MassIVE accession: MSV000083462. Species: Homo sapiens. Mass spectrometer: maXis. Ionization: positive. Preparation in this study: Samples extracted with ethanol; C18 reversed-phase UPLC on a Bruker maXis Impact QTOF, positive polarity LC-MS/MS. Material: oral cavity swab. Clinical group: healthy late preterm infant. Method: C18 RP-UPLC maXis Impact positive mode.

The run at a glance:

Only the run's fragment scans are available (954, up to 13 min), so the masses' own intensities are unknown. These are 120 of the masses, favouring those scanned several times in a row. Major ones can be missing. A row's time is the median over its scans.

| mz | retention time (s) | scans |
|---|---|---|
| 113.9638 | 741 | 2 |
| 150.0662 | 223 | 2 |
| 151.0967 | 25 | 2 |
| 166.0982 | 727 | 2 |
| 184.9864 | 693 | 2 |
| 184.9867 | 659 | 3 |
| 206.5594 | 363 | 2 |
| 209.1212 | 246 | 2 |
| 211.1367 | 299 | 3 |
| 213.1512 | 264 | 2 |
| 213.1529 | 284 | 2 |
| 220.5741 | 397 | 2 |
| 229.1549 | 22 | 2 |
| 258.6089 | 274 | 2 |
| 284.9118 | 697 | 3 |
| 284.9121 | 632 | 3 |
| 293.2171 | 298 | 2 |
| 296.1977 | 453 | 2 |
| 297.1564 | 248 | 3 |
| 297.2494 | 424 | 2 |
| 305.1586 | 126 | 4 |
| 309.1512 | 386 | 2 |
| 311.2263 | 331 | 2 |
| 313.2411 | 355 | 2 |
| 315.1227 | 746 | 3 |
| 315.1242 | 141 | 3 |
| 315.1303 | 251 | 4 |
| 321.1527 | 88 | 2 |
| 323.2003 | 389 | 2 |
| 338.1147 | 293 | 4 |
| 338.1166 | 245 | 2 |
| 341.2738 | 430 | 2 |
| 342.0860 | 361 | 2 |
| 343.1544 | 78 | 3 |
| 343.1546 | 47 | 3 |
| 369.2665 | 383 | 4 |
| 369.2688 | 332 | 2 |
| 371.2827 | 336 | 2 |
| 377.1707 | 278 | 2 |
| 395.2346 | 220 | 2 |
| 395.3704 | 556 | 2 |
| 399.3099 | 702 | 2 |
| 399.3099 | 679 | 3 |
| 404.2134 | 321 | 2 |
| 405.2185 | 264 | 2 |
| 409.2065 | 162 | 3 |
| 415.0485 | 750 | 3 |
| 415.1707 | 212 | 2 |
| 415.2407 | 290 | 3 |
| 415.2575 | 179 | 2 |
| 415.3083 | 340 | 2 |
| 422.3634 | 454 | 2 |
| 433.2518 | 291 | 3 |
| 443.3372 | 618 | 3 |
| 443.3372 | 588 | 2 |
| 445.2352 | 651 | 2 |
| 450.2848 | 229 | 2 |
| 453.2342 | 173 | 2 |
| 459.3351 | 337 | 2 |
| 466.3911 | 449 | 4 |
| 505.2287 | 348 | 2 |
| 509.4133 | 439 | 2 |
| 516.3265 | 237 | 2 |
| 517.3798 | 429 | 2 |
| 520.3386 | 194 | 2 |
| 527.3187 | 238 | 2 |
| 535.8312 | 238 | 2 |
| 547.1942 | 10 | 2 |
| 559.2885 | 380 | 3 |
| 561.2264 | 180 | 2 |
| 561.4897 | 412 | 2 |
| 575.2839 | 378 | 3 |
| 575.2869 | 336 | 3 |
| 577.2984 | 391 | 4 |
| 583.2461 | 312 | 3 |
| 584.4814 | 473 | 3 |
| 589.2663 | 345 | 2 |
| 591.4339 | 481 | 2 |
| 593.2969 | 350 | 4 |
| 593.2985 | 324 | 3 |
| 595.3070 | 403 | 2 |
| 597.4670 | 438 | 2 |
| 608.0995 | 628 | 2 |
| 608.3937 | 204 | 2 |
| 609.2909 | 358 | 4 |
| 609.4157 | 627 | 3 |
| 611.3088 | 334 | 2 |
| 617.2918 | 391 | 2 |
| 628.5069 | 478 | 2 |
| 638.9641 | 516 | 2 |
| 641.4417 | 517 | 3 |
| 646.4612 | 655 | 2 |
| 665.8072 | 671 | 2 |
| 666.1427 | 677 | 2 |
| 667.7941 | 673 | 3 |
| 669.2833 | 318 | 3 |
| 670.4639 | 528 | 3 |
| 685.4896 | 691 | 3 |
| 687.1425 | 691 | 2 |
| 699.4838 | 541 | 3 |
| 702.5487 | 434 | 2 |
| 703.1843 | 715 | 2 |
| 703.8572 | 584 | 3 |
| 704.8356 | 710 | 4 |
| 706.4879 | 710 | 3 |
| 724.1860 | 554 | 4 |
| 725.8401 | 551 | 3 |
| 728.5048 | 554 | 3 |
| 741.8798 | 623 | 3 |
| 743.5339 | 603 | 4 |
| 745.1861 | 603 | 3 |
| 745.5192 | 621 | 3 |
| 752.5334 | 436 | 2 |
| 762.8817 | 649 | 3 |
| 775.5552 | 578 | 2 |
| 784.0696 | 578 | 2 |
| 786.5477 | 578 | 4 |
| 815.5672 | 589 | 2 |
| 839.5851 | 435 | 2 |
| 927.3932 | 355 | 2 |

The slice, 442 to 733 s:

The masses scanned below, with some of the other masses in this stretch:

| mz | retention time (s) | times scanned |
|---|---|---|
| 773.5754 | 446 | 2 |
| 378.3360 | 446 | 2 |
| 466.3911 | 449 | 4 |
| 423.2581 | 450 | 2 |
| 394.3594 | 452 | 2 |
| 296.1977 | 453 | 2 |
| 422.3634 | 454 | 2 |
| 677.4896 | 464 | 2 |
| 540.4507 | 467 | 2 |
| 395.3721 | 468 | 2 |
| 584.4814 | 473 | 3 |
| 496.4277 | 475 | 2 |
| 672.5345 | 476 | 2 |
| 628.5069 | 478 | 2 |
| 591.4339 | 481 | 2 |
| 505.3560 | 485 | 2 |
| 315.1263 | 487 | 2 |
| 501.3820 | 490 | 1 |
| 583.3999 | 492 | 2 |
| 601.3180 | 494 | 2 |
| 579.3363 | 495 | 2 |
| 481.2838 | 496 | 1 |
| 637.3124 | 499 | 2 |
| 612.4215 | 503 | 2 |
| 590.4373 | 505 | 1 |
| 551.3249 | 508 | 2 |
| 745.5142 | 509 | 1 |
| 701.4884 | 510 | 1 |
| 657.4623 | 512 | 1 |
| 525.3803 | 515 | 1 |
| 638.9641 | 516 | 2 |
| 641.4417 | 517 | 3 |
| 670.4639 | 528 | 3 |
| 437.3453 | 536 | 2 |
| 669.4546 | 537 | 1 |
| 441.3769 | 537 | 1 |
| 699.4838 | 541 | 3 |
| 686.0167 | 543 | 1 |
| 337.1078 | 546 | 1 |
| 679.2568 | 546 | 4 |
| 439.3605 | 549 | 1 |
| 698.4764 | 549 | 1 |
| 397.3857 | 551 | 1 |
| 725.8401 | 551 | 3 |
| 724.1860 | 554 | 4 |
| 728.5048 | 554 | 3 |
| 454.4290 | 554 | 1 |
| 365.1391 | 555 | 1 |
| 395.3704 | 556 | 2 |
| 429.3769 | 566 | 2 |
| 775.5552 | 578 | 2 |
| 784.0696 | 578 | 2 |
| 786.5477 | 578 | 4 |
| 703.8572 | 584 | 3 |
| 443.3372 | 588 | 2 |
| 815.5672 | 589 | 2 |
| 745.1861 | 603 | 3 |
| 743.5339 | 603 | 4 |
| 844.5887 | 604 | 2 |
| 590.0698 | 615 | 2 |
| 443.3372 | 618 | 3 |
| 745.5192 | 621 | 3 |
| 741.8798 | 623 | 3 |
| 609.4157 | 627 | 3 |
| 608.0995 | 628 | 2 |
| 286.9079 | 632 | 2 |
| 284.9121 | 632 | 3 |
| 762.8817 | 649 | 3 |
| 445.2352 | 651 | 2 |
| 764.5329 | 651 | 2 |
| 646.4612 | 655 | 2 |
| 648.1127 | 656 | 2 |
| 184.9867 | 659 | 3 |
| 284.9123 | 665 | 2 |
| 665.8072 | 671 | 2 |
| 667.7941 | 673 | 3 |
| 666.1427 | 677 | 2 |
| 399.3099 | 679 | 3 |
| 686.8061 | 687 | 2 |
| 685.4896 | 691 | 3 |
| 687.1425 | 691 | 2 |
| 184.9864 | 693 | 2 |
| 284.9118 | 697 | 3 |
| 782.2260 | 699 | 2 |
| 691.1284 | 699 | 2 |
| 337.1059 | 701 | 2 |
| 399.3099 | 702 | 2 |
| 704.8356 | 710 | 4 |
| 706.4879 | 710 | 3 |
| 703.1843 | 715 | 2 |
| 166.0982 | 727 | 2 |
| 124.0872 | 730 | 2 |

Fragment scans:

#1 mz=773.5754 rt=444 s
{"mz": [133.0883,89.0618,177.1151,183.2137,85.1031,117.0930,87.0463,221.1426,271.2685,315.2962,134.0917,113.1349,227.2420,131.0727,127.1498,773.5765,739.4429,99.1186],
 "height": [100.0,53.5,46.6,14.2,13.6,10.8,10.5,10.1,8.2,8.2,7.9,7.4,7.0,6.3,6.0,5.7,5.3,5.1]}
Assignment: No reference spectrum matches. No confident formula. Small ions: 127.1498 C9H19+, 117.0930 C6H13O2+, 99.1186 C7H15+, 85.1031 C6H13+.

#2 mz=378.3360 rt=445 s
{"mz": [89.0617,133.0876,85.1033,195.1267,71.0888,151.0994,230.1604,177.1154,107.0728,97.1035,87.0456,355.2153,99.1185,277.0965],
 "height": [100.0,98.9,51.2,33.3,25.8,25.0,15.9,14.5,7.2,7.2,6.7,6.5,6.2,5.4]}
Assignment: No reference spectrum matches. No confident formula. Small ions: 99.1185 C7H15+, 89.0617 C4H9O2+, 87.0456 C4H7O2+. Often a marker: 89.0617 (polyethylene glycol unit); isomers are possible.

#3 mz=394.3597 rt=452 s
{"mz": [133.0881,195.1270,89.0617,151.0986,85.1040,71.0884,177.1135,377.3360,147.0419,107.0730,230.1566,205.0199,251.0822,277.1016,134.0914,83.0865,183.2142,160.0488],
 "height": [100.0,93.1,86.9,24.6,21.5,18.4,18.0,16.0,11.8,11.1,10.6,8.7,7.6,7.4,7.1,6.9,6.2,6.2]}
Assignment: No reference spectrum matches. No confident formula. Losses from the precursor: NH3 to 377.3360. Small ions: 89.0617 C4H9O2+, 83.0865 C6H11+. Often a marker: 89.0617 (polyethylene glycol unit); isomers are possible.

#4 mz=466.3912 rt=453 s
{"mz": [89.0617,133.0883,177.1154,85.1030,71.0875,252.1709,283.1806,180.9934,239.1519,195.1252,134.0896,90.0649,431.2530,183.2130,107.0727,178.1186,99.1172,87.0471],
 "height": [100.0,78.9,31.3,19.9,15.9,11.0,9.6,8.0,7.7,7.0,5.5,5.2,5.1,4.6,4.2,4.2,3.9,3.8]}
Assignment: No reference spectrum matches. No confident formula. Small ions: 89.0617 C4H9O2+, 85.1030 C6H13+, 71.0875 C5H11+. Often a marker: 89.0617 (polyethylene glycol unit); isomers are possible.

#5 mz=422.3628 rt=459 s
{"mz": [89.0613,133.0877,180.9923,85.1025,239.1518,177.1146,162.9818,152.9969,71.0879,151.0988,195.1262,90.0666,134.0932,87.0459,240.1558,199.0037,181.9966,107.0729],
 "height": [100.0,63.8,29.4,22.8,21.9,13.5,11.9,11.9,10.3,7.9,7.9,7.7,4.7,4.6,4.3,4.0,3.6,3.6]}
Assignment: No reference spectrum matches. No confident formula. Small ions: 89.0613 C4H9O2+, 85.1025 C6H13+. Often a marker: 89.0613 (polyethylene glycol unit); isomers are possible.

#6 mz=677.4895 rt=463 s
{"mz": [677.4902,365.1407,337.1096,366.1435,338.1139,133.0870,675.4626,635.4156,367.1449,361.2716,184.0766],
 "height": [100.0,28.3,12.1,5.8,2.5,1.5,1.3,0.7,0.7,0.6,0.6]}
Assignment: Tentative composition C34H70NaO11+. Another ion of the same compound would help confirm this.

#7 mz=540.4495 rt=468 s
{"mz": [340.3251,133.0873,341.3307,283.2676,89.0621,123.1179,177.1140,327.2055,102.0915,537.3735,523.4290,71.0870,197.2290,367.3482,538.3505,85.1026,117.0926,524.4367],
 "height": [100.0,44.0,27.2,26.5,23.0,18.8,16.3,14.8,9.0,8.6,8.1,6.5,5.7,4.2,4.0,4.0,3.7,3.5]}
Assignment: Tentative composition C28H62NO8+. A better scan would help confirm this.

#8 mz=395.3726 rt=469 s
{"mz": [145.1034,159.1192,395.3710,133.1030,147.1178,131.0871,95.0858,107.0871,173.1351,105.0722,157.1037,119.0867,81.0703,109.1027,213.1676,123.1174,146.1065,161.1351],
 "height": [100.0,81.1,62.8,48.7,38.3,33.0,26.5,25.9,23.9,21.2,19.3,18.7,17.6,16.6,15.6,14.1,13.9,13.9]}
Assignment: Tentative composition C29H47+. A better scan would help confirm this.

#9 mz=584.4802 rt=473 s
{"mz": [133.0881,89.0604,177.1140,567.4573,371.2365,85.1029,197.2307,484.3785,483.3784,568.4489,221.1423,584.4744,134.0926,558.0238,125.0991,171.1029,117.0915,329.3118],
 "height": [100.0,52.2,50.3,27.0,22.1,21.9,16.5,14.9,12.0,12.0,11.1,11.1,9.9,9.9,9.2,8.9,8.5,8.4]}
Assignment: Tentative composition C30H66NO9+. A better scan would help confirm this.

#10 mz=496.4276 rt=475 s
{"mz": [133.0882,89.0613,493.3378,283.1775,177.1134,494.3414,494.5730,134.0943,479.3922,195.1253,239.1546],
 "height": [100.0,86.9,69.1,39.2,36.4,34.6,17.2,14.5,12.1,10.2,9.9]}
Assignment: Tentative composition C26H58NO7+. A better scan would help confirm this.

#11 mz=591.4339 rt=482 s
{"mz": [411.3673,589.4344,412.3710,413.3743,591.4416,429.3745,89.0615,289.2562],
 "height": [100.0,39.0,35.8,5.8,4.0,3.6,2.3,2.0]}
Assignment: Likely formula C35H58O7 ([M+H]+, ion C35H59O7+). A better scan would help confirm this.
Candidates for C35H58O7 [M+H]+, with the chance of each:
- CCC(CCC(C)C1CCC2C3C(=O)C=C4CC(OC5OC(CO)C(O)C(O)C5O)CCC4(C)C3CCC12C)C(C)C 34%
- not listed 66%

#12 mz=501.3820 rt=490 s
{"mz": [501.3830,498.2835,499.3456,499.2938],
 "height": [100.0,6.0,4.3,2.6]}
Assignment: Tentative composition C26H54NaO7+. Another ion of the same compound would help confirm this.

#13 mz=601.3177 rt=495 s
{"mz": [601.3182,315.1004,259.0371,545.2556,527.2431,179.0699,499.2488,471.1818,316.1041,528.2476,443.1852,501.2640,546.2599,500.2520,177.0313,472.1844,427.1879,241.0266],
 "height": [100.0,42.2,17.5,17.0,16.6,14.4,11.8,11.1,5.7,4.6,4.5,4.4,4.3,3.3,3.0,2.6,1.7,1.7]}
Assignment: Likely formula C28H51O10P ([M+Na]+, ion C28H51NaO10P+). A better scan would help confirm this.

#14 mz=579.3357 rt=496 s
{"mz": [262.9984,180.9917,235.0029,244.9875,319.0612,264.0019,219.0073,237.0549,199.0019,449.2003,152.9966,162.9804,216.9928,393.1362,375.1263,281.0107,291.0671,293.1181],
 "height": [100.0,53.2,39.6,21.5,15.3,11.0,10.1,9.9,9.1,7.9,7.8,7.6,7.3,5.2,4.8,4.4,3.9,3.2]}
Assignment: Comes out with scan 13, and together they fit one molecule, C28H51O10P, as [M+Na]+ there and [M+H]+ here. That would make the ion C28H52O10P+.

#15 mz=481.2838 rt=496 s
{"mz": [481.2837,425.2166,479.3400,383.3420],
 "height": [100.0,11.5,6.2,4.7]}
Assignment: Tentative composition C32H37N2O2+. A better scan would help confirm this.

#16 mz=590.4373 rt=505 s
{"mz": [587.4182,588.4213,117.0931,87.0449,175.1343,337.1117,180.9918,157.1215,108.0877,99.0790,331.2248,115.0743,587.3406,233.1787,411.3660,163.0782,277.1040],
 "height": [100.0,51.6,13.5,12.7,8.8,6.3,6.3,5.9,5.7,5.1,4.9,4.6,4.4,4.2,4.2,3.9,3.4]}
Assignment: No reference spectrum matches. No confident formula. Small ions: 117.0931 C6H13O2+, 87.0449 C4H7O2+.

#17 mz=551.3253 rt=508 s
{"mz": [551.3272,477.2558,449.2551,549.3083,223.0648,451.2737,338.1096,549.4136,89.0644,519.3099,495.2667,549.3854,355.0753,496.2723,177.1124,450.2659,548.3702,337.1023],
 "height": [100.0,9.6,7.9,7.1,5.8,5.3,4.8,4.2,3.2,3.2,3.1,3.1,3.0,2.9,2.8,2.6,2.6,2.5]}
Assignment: Likely formula C33H43FN2O4 ([M+H]+, ion C33H44FN2O4+). A better scan would help confirm this.
Candidates for C33H43FN2O4 [M+H]+, with the chance of each:
- Cc1nc2c(cc(C3CCC(C)(C)CC3)n2C)c(-c2cc(F)c3c(c2C)CCCO3)c1C(OC(C)(C)C)C(=O)O 27%
- not listed 73%

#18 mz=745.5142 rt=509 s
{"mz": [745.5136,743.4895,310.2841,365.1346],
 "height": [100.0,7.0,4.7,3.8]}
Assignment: Tentative composition C38H74NaO12+. Another ion of the same compound would help confirm this.

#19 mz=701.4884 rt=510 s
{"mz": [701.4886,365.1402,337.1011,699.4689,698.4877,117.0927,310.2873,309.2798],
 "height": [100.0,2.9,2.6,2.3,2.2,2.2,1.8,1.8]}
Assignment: Tentative composition C36H70NaO11+. A better scan would help confirm this.

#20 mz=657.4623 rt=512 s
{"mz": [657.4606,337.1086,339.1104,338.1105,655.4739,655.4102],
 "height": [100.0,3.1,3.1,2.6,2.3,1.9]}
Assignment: Ion formula C34H66NaO10+; adduct and structure open. Another ion of the same compound would help confirm this.

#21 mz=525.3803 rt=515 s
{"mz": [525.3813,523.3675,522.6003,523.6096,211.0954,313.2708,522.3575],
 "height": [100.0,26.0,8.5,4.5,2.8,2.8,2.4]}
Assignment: Tentative composition C28H54NaO7+. A better scan would help confirm this.

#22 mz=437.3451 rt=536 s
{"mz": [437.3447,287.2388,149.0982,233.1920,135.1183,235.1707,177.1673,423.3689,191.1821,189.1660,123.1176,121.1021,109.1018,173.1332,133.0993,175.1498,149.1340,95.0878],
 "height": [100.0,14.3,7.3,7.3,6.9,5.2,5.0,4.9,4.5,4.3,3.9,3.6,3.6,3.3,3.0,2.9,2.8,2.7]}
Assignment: Ion formula C30H45O2+; adduct and structure open. A better scan would help confirm this.
Candidates for C30H44O2 [M+H]+, with the chance of each:
- CC1CCC2(C)CCC3(C)C(=CC(=O)C4C5(C)C=CC(=O)C(C)(C)C5CCC43C)C2C1C (in silico) 5%
- CC1(C)CCC2(C)CCC3(C)C(=CC(=O)C4C5(C)C=CC(=O)C(C)(C)C5CCC43C)C2C1 (in silico) 5%
- not listed 90%

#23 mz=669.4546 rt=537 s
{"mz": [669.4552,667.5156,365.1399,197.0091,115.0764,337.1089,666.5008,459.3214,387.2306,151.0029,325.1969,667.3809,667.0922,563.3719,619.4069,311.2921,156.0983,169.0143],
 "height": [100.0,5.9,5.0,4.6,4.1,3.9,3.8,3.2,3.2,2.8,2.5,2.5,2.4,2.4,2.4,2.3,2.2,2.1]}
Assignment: Tentative composition C35H67NaO8P+. Another ion of the same compound would help confirm this.

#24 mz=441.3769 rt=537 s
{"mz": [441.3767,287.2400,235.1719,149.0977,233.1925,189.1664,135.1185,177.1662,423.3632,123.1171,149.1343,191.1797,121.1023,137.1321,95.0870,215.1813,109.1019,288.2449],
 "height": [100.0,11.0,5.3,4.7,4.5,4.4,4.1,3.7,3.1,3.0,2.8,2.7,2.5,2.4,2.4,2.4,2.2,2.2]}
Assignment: Fragments: 287.2400 C20H31O+, 235.1719 C15H23O2+, 233.1925 C16H25O+, 189.1664 C14H21+, 149.0977 C10H13O+, 135.1185 C10H15+. C30H48O2, [M+H]+: 11-oxo-alpha-amyrin or an isomer (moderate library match). CC1CCC2(C)CCC3(C)C(=CC(=O)C4C5(C)CCC(O)C(C)(C)C5CCC43C)C2C1C

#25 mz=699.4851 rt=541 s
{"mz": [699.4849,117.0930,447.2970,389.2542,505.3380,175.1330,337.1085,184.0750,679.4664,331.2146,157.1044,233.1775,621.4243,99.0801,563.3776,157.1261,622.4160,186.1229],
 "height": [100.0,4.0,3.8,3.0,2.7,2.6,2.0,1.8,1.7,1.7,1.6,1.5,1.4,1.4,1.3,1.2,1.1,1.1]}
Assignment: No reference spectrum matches. No confident formula. Small ions: 117.0930 C6H13O2+.

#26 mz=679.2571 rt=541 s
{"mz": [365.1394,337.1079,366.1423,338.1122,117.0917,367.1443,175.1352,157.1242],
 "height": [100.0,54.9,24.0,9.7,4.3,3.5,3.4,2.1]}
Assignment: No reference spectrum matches. Tentative formulas, best first: C28H43N2O17+, score 0.09.

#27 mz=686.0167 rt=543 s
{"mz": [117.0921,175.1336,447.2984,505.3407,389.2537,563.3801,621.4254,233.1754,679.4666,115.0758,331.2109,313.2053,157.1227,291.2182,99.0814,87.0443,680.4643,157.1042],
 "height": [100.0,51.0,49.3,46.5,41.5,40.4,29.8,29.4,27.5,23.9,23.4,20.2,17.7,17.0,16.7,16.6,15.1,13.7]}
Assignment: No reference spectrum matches. No confident formula. Small ions: 87.0443 C4H7O2+.

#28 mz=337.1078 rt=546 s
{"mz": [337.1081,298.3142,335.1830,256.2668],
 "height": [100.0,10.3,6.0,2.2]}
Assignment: Tentative composition C18H18NaO5+. A better scan would help confirm this.

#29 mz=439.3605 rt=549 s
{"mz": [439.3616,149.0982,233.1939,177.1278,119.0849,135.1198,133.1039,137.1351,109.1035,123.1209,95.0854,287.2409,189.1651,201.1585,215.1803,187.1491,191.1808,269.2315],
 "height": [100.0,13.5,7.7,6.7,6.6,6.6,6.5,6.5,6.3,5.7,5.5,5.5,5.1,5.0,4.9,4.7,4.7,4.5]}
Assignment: Tentative composition C30H47O2+.

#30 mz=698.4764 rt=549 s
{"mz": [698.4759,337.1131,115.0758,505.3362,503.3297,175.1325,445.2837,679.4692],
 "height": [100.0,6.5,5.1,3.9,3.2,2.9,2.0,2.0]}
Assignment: Tentative composition C38H69NO8P+. A better scan would help confirm this.

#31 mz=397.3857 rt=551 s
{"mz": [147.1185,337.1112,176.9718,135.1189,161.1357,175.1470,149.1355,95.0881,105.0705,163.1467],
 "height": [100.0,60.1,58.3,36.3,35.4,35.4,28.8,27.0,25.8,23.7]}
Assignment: Tentative composition C29H49+. A better scan would help confirm this.

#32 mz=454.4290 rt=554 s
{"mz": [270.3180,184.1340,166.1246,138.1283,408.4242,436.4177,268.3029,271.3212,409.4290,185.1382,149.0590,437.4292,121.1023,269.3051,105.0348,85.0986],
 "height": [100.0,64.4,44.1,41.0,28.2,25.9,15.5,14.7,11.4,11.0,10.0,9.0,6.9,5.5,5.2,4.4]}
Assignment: Tentatively 10-(octadecylamino)-10-oxodecanoic acid, CCCCCCCCCCCCCCCCCCNC(=O)CCCCCCCCC(=O)O or a related isomer (C28H55NO3, [M+H]+). A better scan would help confirm this.

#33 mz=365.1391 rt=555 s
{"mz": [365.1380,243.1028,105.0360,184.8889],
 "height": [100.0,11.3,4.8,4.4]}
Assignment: Tentative composition C20H22NaO5+. A better scan would help confirm this.
Candidates for C20H22O5 [M+Na]+, with the chance of each:
- 2-(2-benzoyloxypropoxy)propyl benzoate, CC(COC(=O)c1ccccc1)OCC(C)OC(=O)c1ccccc1 22%
- 3-(3-benzoyloxypropoxy)propyl benzoate, O=C(OCCCOCCCOC(=O)c1ccccc1)c1ccccc1 12%
- [2,2-bis(hydroxymethyl)-5-oxo-5-phenylpentyl] benzoate, O=C(CCC(CO)(CO)COC(=O)c1ccccc1)c1ccccc1 8%
- not listed 58%

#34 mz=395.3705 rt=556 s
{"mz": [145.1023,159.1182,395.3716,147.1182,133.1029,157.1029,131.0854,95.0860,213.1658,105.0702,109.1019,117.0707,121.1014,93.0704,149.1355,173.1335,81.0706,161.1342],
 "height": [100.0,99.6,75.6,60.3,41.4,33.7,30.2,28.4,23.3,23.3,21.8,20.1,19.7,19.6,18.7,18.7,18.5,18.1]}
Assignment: Fragment formulas: 159.1182 C12H15+, 157.1029 C12H13+, 147.1182 C11H15+, 145.1023 C11H13+, 133.1029 C10H13+, 131.0854 C10H11+. Likely formula C29H50O2 ([M+H-2H2O]+, ion C29H47+).

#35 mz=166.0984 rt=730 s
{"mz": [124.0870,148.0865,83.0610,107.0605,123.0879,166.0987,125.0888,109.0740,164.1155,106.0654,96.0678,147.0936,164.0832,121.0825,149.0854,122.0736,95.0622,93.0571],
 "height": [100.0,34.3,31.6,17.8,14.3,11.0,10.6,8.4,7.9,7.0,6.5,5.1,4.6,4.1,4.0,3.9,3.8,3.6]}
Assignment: Likely formula C8H11N3O ([M+H]+, ion C8H12N3O+).

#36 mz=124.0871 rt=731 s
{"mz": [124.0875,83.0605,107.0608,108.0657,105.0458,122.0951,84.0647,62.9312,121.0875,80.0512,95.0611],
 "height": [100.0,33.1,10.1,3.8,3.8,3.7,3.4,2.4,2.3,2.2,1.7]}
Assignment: Fragments: 107.0608 C6H7N2+, 95.0611 C5H7N2+, 83.0605 C4H7N2+, 80.0512 C5H6N+. Ion formula C6H10N3+; adduct and structure open.

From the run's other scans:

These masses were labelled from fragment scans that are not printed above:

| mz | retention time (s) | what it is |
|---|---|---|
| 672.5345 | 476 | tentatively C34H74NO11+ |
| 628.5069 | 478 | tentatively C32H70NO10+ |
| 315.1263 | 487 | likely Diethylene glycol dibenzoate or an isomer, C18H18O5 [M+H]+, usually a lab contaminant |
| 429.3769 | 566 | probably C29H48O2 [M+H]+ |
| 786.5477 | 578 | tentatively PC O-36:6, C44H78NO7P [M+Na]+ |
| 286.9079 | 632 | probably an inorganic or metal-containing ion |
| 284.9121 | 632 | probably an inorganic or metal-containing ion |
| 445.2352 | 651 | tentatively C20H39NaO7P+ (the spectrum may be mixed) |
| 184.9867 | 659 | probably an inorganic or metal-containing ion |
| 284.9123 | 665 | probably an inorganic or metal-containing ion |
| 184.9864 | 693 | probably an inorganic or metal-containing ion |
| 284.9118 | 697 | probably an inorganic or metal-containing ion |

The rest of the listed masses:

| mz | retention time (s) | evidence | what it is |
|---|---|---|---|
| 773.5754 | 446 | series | probably an ethoxylated polymer, one of a series with steps of C2H4O |
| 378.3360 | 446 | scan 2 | no label |
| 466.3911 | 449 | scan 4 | no label |
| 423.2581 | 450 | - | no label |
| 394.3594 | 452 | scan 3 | no label |
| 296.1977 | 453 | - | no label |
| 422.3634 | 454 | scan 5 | no label |
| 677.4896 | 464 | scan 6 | tentatively C34H70NaO11+ |
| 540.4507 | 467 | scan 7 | tentatively C28H62NO8+ |
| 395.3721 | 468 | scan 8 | tentatively C29H47+ |
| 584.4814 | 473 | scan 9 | tentatively C30H66NO9+ |
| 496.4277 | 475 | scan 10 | tentatively C26H58NO7+ |
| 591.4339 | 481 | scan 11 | probably C35H58O7 [M+H]+ |
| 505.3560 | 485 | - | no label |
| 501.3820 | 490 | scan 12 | tentatively C26H54NaO7+ |
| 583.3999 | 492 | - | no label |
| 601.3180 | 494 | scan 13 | probably C28H51O10P [M+Na]+ |
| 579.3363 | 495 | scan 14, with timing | probably [M+H]+ of the molecule that gives 601.3180 (C28H51O10P) |
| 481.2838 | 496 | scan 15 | tentatively C32H37N2O2+ |
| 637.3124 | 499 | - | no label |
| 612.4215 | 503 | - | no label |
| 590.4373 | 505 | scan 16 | no label |
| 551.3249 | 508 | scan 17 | probably C33H43FN2O4 [M+H]+ |
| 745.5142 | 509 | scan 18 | tentatively C38H74NaO12+ |
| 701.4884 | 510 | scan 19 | tentatively C36H70NaO11+ |
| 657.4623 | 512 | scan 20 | probably C34H66NaO10+ |
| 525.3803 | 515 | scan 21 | tentatively C28H54NaO7+ |
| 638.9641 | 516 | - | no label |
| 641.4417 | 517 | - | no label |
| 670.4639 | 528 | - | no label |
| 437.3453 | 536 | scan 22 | probably C30H45O2+ |
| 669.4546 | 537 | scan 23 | tentatively C35H67NaO8P+ |
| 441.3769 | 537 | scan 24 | tentatively 11-oxo-alpha-amyrin or an isomer, C30H48O2 [M+H]+ |
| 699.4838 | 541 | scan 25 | no label |
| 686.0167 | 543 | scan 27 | no label |
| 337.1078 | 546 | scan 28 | tentatively C18H18NaO5+ |
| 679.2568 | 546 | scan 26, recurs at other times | no label (perhaps background, or a peak's tail) |
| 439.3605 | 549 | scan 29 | tentatively C30H47O2+ |
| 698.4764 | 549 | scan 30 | tentatively C38H69NO8P+ |
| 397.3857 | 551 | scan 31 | tentatively C29H49+ |
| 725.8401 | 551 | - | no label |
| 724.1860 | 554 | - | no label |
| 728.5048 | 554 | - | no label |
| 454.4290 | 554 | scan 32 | tentatively 10-(octadecylamino)-10-oxodecanoic acid or an isomer, C28H55NO3 [M+H]+, usually a lab contaminant |
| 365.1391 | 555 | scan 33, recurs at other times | tentatively C20H22NaO5+ (perhaps background, or a peak's tail) |
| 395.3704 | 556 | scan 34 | probably C29H50O2 [M+H-2H2O]+ |
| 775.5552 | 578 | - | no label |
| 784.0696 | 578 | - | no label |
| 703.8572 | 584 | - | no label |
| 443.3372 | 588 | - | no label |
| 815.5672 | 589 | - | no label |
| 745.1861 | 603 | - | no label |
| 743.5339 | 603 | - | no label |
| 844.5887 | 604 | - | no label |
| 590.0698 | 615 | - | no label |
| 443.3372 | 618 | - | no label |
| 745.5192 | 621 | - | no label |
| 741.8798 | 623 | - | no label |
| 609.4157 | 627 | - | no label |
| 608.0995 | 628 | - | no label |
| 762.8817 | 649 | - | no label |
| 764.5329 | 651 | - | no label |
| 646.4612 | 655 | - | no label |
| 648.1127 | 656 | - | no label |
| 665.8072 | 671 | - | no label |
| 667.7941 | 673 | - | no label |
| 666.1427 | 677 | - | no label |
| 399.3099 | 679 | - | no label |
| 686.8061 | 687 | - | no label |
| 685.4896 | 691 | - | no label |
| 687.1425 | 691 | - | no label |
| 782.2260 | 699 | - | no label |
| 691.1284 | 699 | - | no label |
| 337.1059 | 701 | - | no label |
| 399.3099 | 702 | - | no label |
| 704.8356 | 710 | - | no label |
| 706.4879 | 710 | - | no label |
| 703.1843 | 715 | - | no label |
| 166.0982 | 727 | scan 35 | probably C8H11N3O [M+H]+ |
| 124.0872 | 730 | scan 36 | C6H10N3+ |

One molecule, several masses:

- At 494 s, 2 masses probably come from one molecule, C28H51O10P: 601.3180 [M+Na]+ and 579.3363 [M+H]+.